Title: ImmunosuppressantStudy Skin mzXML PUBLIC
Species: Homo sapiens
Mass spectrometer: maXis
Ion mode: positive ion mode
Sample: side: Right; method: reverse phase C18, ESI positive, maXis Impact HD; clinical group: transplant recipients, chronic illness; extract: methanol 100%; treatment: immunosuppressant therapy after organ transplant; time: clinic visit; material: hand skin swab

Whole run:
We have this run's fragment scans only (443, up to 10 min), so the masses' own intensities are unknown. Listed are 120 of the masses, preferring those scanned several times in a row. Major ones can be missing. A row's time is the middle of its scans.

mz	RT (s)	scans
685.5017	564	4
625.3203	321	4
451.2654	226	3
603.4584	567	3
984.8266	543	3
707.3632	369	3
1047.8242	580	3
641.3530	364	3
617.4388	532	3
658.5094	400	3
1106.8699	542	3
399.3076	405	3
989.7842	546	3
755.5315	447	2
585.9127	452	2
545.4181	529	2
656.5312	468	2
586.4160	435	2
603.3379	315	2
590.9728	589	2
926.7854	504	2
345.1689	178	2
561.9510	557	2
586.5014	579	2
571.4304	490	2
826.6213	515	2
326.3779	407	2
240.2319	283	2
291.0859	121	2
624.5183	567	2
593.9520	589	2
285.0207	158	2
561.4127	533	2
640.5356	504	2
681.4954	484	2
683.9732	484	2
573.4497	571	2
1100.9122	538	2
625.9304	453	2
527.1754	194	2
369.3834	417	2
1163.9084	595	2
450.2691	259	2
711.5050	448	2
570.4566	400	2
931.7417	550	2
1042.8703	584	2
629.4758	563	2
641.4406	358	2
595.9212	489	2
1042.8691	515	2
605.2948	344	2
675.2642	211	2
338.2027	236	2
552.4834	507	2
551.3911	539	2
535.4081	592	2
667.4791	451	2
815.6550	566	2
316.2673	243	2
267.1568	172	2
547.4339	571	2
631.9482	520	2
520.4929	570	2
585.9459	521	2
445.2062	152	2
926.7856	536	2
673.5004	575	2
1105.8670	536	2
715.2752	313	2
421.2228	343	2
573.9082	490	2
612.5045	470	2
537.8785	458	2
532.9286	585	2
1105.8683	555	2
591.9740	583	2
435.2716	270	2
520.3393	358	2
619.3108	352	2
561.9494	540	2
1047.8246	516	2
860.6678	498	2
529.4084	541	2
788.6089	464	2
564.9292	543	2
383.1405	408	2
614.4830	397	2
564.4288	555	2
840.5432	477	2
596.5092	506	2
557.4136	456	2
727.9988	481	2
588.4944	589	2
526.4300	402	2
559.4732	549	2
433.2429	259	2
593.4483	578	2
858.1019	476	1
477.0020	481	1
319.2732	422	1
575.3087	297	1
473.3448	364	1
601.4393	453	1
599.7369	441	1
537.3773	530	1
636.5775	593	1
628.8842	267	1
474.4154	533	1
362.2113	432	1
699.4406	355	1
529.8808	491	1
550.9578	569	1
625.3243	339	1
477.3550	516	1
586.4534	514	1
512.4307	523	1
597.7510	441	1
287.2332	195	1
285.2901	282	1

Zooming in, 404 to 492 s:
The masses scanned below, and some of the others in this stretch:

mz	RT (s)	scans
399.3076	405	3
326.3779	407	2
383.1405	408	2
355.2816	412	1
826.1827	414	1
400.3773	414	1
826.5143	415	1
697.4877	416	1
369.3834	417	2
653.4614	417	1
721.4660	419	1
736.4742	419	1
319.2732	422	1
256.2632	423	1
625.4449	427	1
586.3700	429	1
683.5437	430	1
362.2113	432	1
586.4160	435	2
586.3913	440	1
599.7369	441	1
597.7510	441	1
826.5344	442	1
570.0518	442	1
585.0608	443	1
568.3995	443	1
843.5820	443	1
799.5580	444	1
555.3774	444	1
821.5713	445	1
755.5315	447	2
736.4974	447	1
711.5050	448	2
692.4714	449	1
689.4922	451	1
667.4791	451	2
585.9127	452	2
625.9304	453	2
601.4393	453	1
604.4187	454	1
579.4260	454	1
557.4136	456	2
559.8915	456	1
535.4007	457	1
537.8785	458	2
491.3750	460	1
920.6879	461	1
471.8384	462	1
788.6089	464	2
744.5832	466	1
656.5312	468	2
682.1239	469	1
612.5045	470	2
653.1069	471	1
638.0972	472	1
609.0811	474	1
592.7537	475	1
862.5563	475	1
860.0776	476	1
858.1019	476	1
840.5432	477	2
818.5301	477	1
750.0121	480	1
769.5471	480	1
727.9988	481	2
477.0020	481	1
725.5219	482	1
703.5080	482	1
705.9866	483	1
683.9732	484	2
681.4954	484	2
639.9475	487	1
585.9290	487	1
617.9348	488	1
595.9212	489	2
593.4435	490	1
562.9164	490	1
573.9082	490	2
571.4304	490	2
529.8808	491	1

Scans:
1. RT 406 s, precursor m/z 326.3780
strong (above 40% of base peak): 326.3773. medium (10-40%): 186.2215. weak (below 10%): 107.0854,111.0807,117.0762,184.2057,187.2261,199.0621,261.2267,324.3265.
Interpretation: [M]+ of C22H48N; a weak lead is Didecyl-dimethylammonium, CCCCCCCCCC[N+](C)(C)CCCCCCCCCC or something close to it. (p = 0.53). Class: Organonitrogen compounds. This scan alone may not settle the call.
Peak formulas, by exact mass:
- 326.3773: C22H48N+ (precursor)
- 186.2215: C12H28N+
- 184.2057: C12H26N+

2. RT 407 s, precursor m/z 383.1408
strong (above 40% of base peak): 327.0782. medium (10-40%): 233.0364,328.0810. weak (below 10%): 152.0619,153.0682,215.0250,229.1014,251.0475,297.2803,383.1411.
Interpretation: Likely formula C22H23O4P ([M+H]+, ion C22H24O4P+). (p = 0.99). Class: Organic phosphoric acids and derivatives.
Peak formulas, by exact mass:
- 383.1411: C22H24O4P+ (precursor)
- 327.0782: C18H16O4P+ (loss of C4H8)
- 251.0475: C12H12O4P+
- 233.0364: C12H10O3P+
- 153.0682: C5H14O3P+
Ranked candidates for C22H23O4P [M+H]+:
- (2-tert-butylphenyl) diphenyl phosphate, CC(C)(C)c1ccccc1OP(=O)(Oc1ccccc1)Oc1ccccc1 0.33
- (4-tert-butylphenyl) diphenyl phosphate, CC(C)(C)c1ccc(OP(=O)(Oc2ccccc2)Oc2ccccc2)cc1 0.14
- (4-butan-2-ylphenyl) diphenyl phosphate, CCC(C)c1ccc(OP(=O)(Oc2ccccc2)Oc2ccccc2)cc1 0.06
- bis(2-ethylphenyl) phenyl phosphate, CCc1ccccc1OP(=O)(Oc1ccccc1)Oc1ccccc1CC 0.03
- not listed 0.44

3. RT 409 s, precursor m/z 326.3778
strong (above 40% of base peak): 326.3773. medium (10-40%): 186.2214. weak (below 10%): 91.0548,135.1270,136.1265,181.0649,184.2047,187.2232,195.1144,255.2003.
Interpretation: Likely formula C22H48N ([M]+, ion C22H48N+). This scan alone may not settle the call. (p = 0.80).
Peak formulas, by exact mass:
- 326.3773: C22H48N+ (precursor)
- 186.2214: C12H28N+

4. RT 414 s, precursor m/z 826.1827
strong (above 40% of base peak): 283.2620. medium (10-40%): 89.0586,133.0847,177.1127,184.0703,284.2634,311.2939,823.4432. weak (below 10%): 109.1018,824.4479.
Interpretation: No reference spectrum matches. Formula: undetermined. Fragments with one fitting formula: 109.1018 C8H13+.

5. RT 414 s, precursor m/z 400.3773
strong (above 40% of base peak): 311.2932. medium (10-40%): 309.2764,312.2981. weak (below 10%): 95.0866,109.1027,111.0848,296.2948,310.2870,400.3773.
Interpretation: [M]+ of C24H50NO3; a weak lead is 2-hydroxyethyl-dimethyl-(2-octadecanoyloxyethyl)azanium, CCCCCCCCCCCCCCCCCC(=O)OCC[N+](C)(C)CCO or something close to it. (p = 0.56).
Peak formulas, by exact mass:
- 400.3773: C24H50NO3+ (precursor)
- 311.2932: C20H39O2+ (loss of C4H11NO)
- 296.2948: C19H38NO+

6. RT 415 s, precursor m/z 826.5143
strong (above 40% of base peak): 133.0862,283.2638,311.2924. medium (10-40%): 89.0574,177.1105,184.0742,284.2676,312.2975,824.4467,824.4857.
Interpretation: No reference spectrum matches. Formula: undetermined.

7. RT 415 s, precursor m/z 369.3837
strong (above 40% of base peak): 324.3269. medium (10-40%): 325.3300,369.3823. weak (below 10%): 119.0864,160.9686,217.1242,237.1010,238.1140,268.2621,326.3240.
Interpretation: The ion is C23H49N2O+. This scan alone may not settle the call. (p = 0.98).
Peak formulas, by exact mass:
- 369.3823: C23H49N2O+ (precursor)
- 324.3269: C21H42NO+ (loss of C2H7N)
- 268.2621: C17H34NO+
Ranked candidates for C23H48N2O [M+H]+:
- Stearamidopropyl dimethylamine, CCCCCCCCCCCCCCCCCC(=O)NCCCN(C)C 0.19
- N-[3-(dimethylamino)propyl]-16-methylheptadecanamide, CC(C)CCCCCCCCCCCCCCC(=O)NCCCN(C)C 0.10
- not listed 0.71

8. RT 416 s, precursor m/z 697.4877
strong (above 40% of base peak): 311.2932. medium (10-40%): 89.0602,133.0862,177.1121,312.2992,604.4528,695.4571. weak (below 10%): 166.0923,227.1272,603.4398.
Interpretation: Ion formula probably C39H69O10+. (p = 0.81).
Peak formulas, by exact mass:
- 311.2932: C20H39O2+
- 227.1272: C12H19O4+
Ranked candidates for C39H68O10 [M+H]+:
- CCCCCCCCCCCCCCCCCC(=O)OCCOCCOCCOCCOCCOCCOCCOc1ccc(C=O)cc1 0.14
- CCCCCCCCCCCCCCCCCC(=O)OCCOCCOCCOCCOCCOCCOCCOC(=O)c1ccccc1 0.07
- not listed 0.79

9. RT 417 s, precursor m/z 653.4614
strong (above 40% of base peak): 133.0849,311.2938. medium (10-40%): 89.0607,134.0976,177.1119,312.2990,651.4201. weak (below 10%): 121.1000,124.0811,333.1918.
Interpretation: Ion formula probably C37H65O9+. (p = 0.85).
Peak formulas, by exact mass:
- 333.1918: C16H29O7+
- 311.2938: C20H39O2+
Ranked candidates for C37H64O9 [M+H]+:
- CCCCCCCCCCCCCCCCCC(=O)OCCOCCOCCOCCOCCOCCOc1ccc(C=O)cc1 0.14
- CCCCCCCCCCCCCCCCCC(=O)OCCOCCOCCOCCOCCOCCOC(=O)c1ccccc1 0.03
- not listed 0.83

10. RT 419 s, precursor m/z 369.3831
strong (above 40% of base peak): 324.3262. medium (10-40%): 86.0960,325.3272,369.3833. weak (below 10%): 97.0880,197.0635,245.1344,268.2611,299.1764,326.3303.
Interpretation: The ion is C23H49N2O+. This scan alone may not settle the call. (p = 0.98).
Peak formulas, by exact mass:
- 369.3833: C23H49N2O+ (precursor)
- 324.3262: C21H42NO+ (loss of C2H7N)
- 86.0960: C5H12N+
Ranked candidates for C23H48N2O [M+H]+:
- Stearamidopropyl dimethylamine, CCCCCCCCCCCCCCCCCC(=O)NCCCN(C)C 0.19
- N-[3-(dimethylamino)propyl]-16-methylheptadecanamide, CC(C)CCCCCCCCCCCCCCC(=O)NCCCN(C)C 0.10
- not listed 0.71

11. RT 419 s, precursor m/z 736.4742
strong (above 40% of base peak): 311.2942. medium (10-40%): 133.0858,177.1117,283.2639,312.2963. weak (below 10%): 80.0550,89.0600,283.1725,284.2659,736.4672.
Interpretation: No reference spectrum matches. Formula: undetermined. Fragments with one fitting formula: 89.0600 C4H9O2+.

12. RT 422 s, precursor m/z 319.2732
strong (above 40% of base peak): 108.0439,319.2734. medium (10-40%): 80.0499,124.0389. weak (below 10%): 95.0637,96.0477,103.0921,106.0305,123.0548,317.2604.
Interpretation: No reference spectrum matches. Formula: undetermined. Fragments with one fitting formula: 80.0499 C5H6N+.

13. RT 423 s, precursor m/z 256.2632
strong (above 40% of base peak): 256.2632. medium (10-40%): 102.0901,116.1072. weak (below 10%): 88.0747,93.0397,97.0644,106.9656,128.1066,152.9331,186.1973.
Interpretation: Likely formula C16H33NO ([M+H]+, ion C16H34NO+).

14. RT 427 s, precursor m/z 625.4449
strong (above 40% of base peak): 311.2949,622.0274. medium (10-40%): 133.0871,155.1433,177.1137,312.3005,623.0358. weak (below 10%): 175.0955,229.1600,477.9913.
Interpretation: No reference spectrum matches. Formula: undetermined.

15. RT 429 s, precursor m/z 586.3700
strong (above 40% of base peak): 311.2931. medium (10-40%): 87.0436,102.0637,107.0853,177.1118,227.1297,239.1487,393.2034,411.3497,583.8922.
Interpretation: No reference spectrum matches. Formula: undetermined. Fragments with one fitting formula: 107.0853 C8H11+, 87.0436 C4H7O2+.

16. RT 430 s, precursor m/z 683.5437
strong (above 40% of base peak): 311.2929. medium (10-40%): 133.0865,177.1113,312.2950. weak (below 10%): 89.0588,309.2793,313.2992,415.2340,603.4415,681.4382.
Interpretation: Ion formula probably C38H76NaO8+. This scan alone may not settle the call. (p = 0.90).
Peak formulas, by exact mass:
- 311.2929: C20H39O2+
- 309.2793: C20H37O2+

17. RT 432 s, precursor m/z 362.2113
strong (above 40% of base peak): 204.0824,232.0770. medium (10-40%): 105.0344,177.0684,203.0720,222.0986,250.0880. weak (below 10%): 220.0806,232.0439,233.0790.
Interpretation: The ion is C24H28NO2+. This ion alone may not settle the call. (p = 0.91).
Peak formulas, by exact mass:
- 250.0880: C16H12NO2+
- 232.0770: C16H10NO+
- 203.0720: C15H9N+•
- 105.0344: C7H5O+

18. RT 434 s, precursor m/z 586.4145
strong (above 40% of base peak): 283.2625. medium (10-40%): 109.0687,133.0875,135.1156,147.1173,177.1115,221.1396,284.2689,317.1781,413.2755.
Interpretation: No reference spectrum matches. Formula: undetermined. Fragments with one fitting formula: 147.1173 C11H15+.

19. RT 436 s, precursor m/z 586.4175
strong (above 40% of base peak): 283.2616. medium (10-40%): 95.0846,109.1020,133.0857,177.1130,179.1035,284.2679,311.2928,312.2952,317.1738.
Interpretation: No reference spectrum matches. Formula: undetermined. Fragments with one fitting formula: 109.1020 C8H13+.

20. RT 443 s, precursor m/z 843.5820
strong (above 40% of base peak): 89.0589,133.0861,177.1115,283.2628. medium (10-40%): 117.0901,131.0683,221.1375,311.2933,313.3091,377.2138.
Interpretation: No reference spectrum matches. Formula: undetermined. Fragments with one fitting formula: 89.0589 C4H9O2+. Commonly read as 89.0589 (polyethylene glycol unit), though other structures fit.

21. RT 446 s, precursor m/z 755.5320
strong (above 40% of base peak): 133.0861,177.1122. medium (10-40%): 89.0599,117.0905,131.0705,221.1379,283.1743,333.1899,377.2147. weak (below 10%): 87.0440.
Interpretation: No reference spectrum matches. Ranked ion formulas (unconfirmed): C42H75O11+, score 0.12. Fragments with one fitting formula: 89.0599 C4H9O2+, 87.0440 C4H7O2+. Commonly read as 89.0599 (polyethylene glycol unit), though other structures fit.

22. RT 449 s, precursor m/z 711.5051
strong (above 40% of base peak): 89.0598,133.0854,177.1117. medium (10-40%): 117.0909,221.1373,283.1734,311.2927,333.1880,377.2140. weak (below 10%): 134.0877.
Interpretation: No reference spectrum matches. Formula: undetermined. Fragments with one fitting formula: 89.0598 C4H9O2+. Commonly read as 89.0598 (polyethylene glycol unit), though other structures fit.

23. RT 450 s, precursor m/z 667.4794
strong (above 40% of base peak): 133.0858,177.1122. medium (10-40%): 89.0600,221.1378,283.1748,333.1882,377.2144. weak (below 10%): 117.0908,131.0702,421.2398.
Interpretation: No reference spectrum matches. Formula: undetermined. Fragments with one fitting formula: 89.0600 C4H9O2+. Commonly read as 89.0600 (polyethylene glycol unit), though other structures fit.

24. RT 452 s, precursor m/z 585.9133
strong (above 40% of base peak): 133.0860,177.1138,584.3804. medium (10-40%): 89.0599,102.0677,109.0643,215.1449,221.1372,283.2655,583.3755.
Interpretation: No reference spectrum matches. Formula: undetermined. Fragments with one fitting formula: 89.0599 C4H9O2+. Commonly read as 89.0599 (polyethylene glycol unit), though other structures fit.

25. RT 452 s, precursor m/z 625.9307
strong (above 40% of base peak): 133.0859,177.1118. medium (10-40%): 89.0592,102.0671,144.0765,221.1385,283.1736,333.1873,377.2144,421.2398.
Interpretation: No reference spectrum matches. Formula: undetermined. Fragments with one fitting formula: 144.0765 C5H10N3O2+, 89.0592 C4H9O2+. Commonly read as 89.0592 (polyethylene glycol unit), though other structures fit.

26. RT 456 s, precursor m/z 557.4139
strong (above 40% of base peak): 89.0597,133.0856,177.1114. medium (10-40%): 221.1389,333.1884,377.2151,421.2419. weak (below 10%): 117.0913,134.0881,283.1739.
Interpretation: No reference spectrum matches. Formula: undetermined. Fragments with one fitting formula: 89.0597 C4H9O2+. Commonly read as 89.0597 (polyethylene glycol unit), though other structures fit.

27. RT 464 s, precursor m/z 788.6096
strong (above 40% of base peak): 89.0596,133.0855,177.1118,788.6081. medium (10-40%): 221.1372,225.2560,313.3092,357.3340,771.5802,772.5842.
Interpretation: [M+NH4]+ of C40H82O13; a weak lead is CCCCCCCCCCCCCCCCOCCOCCOCCOCCOCCOCCOCCOCCOCCOCCOCCOCCO or something close to it. (p = 0.51). Class: Organooxygen compounds.
Peak formulas, by exact mass:
- 788.6081: C40H86NO13+ (precursor)
- 771.5802: C40H83O13+ (loss of NH3)
- 313.3092: C20H41O2+
- 221.1372: C10H21O5+
- 89.0596: C4H9O2+
Ranked candidates for C40H82O13 [M+NH4]+:
- CCCCCCCCCCCCCCCCOCCOCCOCCOCCOCCOCCOCCOCCOCCOCCOCCOCCO 0.38
- CCCCCCCCC(CCCCCC)COCCOCCOCCOCCOCCOCCOCCOCCOCCOCCOCCOCCO 0.05
- CCCCCCCCCCCCC(CC)COCCOCCOCCOCCOCCOCCOCCOCCOCCOCCOCCOCCO 0.04
- not listed 0.53

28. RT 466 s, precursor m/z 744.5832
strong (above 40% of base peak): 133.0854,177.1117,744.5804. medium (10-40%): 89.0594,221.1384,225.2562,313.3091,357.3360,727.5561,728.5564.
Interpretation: Likely formula C38H78O12 ([M+NH4]+, ion C38H82NO12+). (p = 0.96).
Peak formulas, by exact mass:
- 744.5804: C38H82NO12+ (precursor)
- 728.5564: C37H78NO12+ (loss of CH4)
- 727.5561: C38H79O12+ (loss of NH3)
- 357.3360: C22H45O3+
- 313.3091: C20H41O2+
- 221.1384: C10H21O5+
- 89.0594: C4H9O2+
Ranked candidates for C38H78O12 [M+NH4]+:
- CCCCCCCCCCCCCCCCOCCOCCOCCOCCOCCOCCOCCOCCOCCOCCOCCO 0.43
- not listed 0.57

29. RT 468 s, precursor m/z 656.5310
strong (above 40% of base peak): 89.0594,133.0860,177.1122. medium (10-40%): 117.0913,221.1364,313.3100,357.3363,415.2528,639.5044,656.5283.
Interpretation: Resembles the [M+NH4]+ spectrum of Polidocanol (CCCCCCCCCCCCOCCOCCOCCOCCOCCOCCOCCOCCOCCO, m/z 600.4681); the precursor differs by +C4H8. Likely C34H70O10, observed as [M+NH4]+. Most simply C4H8 more (longer chain), position undetermined. The scaffold is a hypothesis.
Peak formulas, by exact mass:
- 656.5283: C34H74NO10+ (precursor)
- 639.5044: C34H71O10+ (loss of NH3)
- 415.2528: C18H39O10+
- 357.3363: C22H45O3+
- 313.3100: C20H41O2+
- 117.0913: C6H13O2+

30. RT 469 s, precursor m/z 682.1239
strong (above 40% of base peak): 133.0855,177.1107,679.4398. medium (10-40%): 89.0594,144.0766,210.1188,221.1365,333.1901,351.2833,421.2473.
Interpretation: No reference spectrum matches. Formula: undetermined. Fragments with one fitting formula: 144.0766 C5H10N3O2+, 89.0594 C4H9O2+. Commonly read as 89.0594 (polyethylene glycol unit), though other structures fit.

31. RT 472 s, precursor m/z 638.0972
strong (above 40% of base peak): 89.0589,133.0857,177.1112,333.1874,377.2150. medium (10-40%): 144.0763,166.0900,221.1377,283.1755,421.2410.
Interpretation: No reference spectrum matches. Formula: undetermined. Fragments with one fitting formula: 144.0763 C5H10N3O2+, 89.0589 C4H9O2+. Commonly read as 89.0589 (polyethylene glycol unit), though other structures fit.

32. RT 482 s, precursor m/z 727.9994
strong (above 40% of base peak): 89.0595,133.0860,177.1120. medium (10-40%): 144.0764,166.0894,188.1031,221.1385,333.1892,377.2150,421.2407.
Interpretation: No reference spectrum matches. Formula: undetermined. Fragments with one fitting formula: 144.0764 C5H10N3O2+, 89.0595 C4H9O2+. Commonly read as 89.0595 (polyethylene glycol unit), though other structures fit.

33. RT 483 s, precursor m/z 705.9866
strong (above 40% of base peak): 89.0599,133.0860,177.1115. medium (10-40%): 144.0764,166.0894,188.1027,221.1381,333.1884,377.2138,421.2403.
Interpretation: Best formula C18H21BrF3N5O14 as [M+K]+; not identified further.
Peak formulas, by exact mass:
- 221.1381: C10H21O5+
- 188.1027: C7H14N3O3+
- 144.0764: C5H10N3O2+
- 89.0599: C4H9O2+

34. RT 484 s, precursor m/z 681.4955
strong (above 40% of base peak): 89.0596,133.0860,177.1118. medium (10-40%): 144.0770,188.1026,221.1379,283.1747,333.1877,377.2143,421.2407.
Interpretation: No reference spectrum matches. Formula: undetermined. Fragments with one fitting formula: 89.0596 C4H9O2+. Commonly read as 89.0596 (polyethylene glycol unit), though other structures fit.

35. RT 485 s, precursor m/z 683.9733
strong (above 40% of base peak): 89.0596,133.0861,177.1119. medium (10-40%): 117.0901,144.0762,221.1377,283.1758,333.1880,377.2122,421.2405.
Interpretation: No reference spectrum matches. Formula: undetermined. Fragments with one fitting formula: 144.0762 C5H10N3O2+, 89.0596 C4H9O2+. Commonly read as 89.0596 (polyethylene glycol unit), though other structures fit.

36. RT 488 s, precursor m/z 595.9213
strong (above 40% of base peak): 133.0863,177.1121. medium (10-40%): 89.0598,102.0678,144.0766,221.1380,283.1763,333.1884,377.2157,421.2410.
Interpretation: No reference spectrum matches. Formula: undetermined. Fragments with one fitting formula: 89.0598 C4H9O2+. Commonly read as 89.0598 (polyethylene glycol unit), though other structures fit.

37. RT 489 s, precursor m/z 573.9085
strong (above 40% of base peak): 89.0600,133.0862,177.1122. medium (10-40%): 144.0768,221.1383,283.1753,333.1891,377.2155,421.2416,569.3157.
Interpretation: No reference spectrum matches. Formula: undetermined. Fragments with one fitting formula: 89.0600 C4H9O2+. Commonly read as 89.0600 (polyethylene glycol unit), though other structures fit.

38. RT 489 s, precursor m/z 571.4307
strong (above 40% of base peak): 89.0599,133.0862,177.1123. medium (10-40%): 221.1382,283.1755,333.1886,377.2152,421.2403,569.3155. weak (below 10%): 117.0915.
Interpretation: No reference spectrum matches. Ranked ion formulas (unconfirmed): C31H59N2O7+, score 0.12. Fragments with one fitting formula: 117.0915 C6H13O2+, 89.0599 C4H9O2+. Commonly read as 89.0599 (polyethylene glycol unit), though other structures fit.

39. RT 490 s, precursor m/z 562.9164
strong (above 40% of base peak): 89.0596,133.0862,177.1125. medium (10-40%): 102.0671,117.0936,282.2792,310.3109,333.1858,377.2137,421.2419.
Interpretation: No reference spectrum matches. Formula: undetermined. Fragments with one fitting formula: 89.0596 C4H9O2+. Commonly read as 89.0596 (polyethylene glycol unit), though other structures fit.

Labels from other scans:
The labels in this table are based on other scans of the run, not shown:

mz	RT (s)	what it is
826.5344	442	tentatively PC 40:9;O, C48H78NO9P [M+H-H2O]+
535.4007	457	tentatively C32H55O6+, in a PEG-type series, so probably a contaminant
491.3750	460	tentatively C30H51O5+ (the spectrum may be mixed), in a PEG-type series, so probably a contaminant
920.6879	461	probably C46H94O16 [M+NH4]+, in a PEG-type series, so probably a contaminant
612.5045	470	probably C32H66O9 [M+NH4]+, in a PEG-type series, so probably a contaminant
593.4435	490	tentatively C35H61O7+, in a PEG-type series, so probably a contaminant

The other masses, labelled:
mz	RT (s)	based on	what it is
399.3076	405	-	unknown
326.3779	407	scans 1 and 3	tentatively Didecyl-dimethylammonium or an isomer, C22H48N [M]+, usually a lab contaminant
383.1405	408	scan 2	probably C22H23O4P [M+H]+
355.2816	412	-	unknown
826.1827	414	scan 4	unknown
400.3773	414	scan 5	tentatively 2-hydroxyethyl-dimethyl-(2-octadecanoyloxyethyl)azanium or an isomer, C24H50NO3 [M]+, usually a lab contaminant
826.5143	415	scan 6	unknown
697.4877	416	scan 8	tentatively C39H69O10+
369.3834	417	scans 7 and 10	probably C23H49N2O+
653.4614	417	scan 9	tentatively C37H65O9+
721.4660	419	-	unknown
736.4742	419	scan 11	unknown
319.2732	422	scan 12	unknown
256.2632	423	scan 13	probably C16H33NO [M+H]+
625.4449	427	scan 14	unknown
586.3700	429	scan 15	unknown
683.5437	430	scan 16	tentatively C38H76NaO8+
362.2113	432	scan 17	probably C24H28NO2+
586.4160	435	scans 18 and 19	unknown
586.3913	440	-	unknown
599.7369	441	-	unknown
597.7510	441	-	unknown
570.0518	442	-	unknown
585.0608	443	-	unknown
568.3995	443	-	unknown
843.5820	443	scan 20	unknown
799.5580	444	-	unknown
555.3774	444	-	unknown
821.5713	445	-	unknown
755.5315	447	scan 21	unknown
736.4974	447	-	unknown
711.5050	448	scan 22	unknown
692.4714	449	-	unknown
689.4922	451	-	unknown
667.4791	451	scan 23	unknown
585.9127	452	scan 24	unknown
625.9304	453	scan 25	unknown
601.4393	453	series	probably an ethoxylated polymer, one of a series with steps of C2H4O
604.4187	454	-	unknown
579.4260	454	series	probably an ethoxylated polymer, one of a series with steps of C2H4O
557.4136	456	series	probably an ethoxylated polymer, one of a series with steps of C2H4O
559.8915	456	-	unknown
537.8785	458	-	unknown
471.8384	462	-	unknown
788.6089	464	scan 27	tentatively CCCCCCCCCCCCCCCCOCCOCCOCCOCCOCCOCCOCCOCCOCCOCCOCCOCCO or an isomer, C40H82O13 [M+NH4]+, usually a lab contaminant
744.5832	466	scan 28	probably C38H78O12 [M+NH4]+, in a PEG-type series, so probably a contaminant
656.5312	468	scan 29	probably C34H70O10 [M+NH4]+, in a PEG-type series, so probably a contaminant
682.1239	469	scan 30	unknown
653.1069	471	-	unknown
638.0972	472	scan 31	unknown
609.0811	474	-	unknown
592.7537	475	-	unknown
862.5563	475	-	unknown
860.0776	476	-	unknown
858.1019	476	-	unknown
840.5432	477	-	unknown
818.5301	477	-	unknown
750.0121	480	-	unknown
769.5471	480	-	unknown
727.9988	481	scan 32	unknown
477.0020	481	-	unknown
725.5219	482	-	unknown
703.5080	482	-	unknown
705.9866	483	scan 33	probably C18H21BrF3N5O14 [M+K]+
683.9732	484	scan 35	unknown
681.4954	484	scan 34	unknown
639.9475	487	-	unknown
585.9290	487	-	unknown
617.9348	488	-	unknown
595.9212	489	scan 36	unknown
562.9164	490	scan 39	unknown
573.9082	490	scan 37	unknown
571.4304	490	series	probably an ethoxylated polymer, one of a series with steps of C2H4O
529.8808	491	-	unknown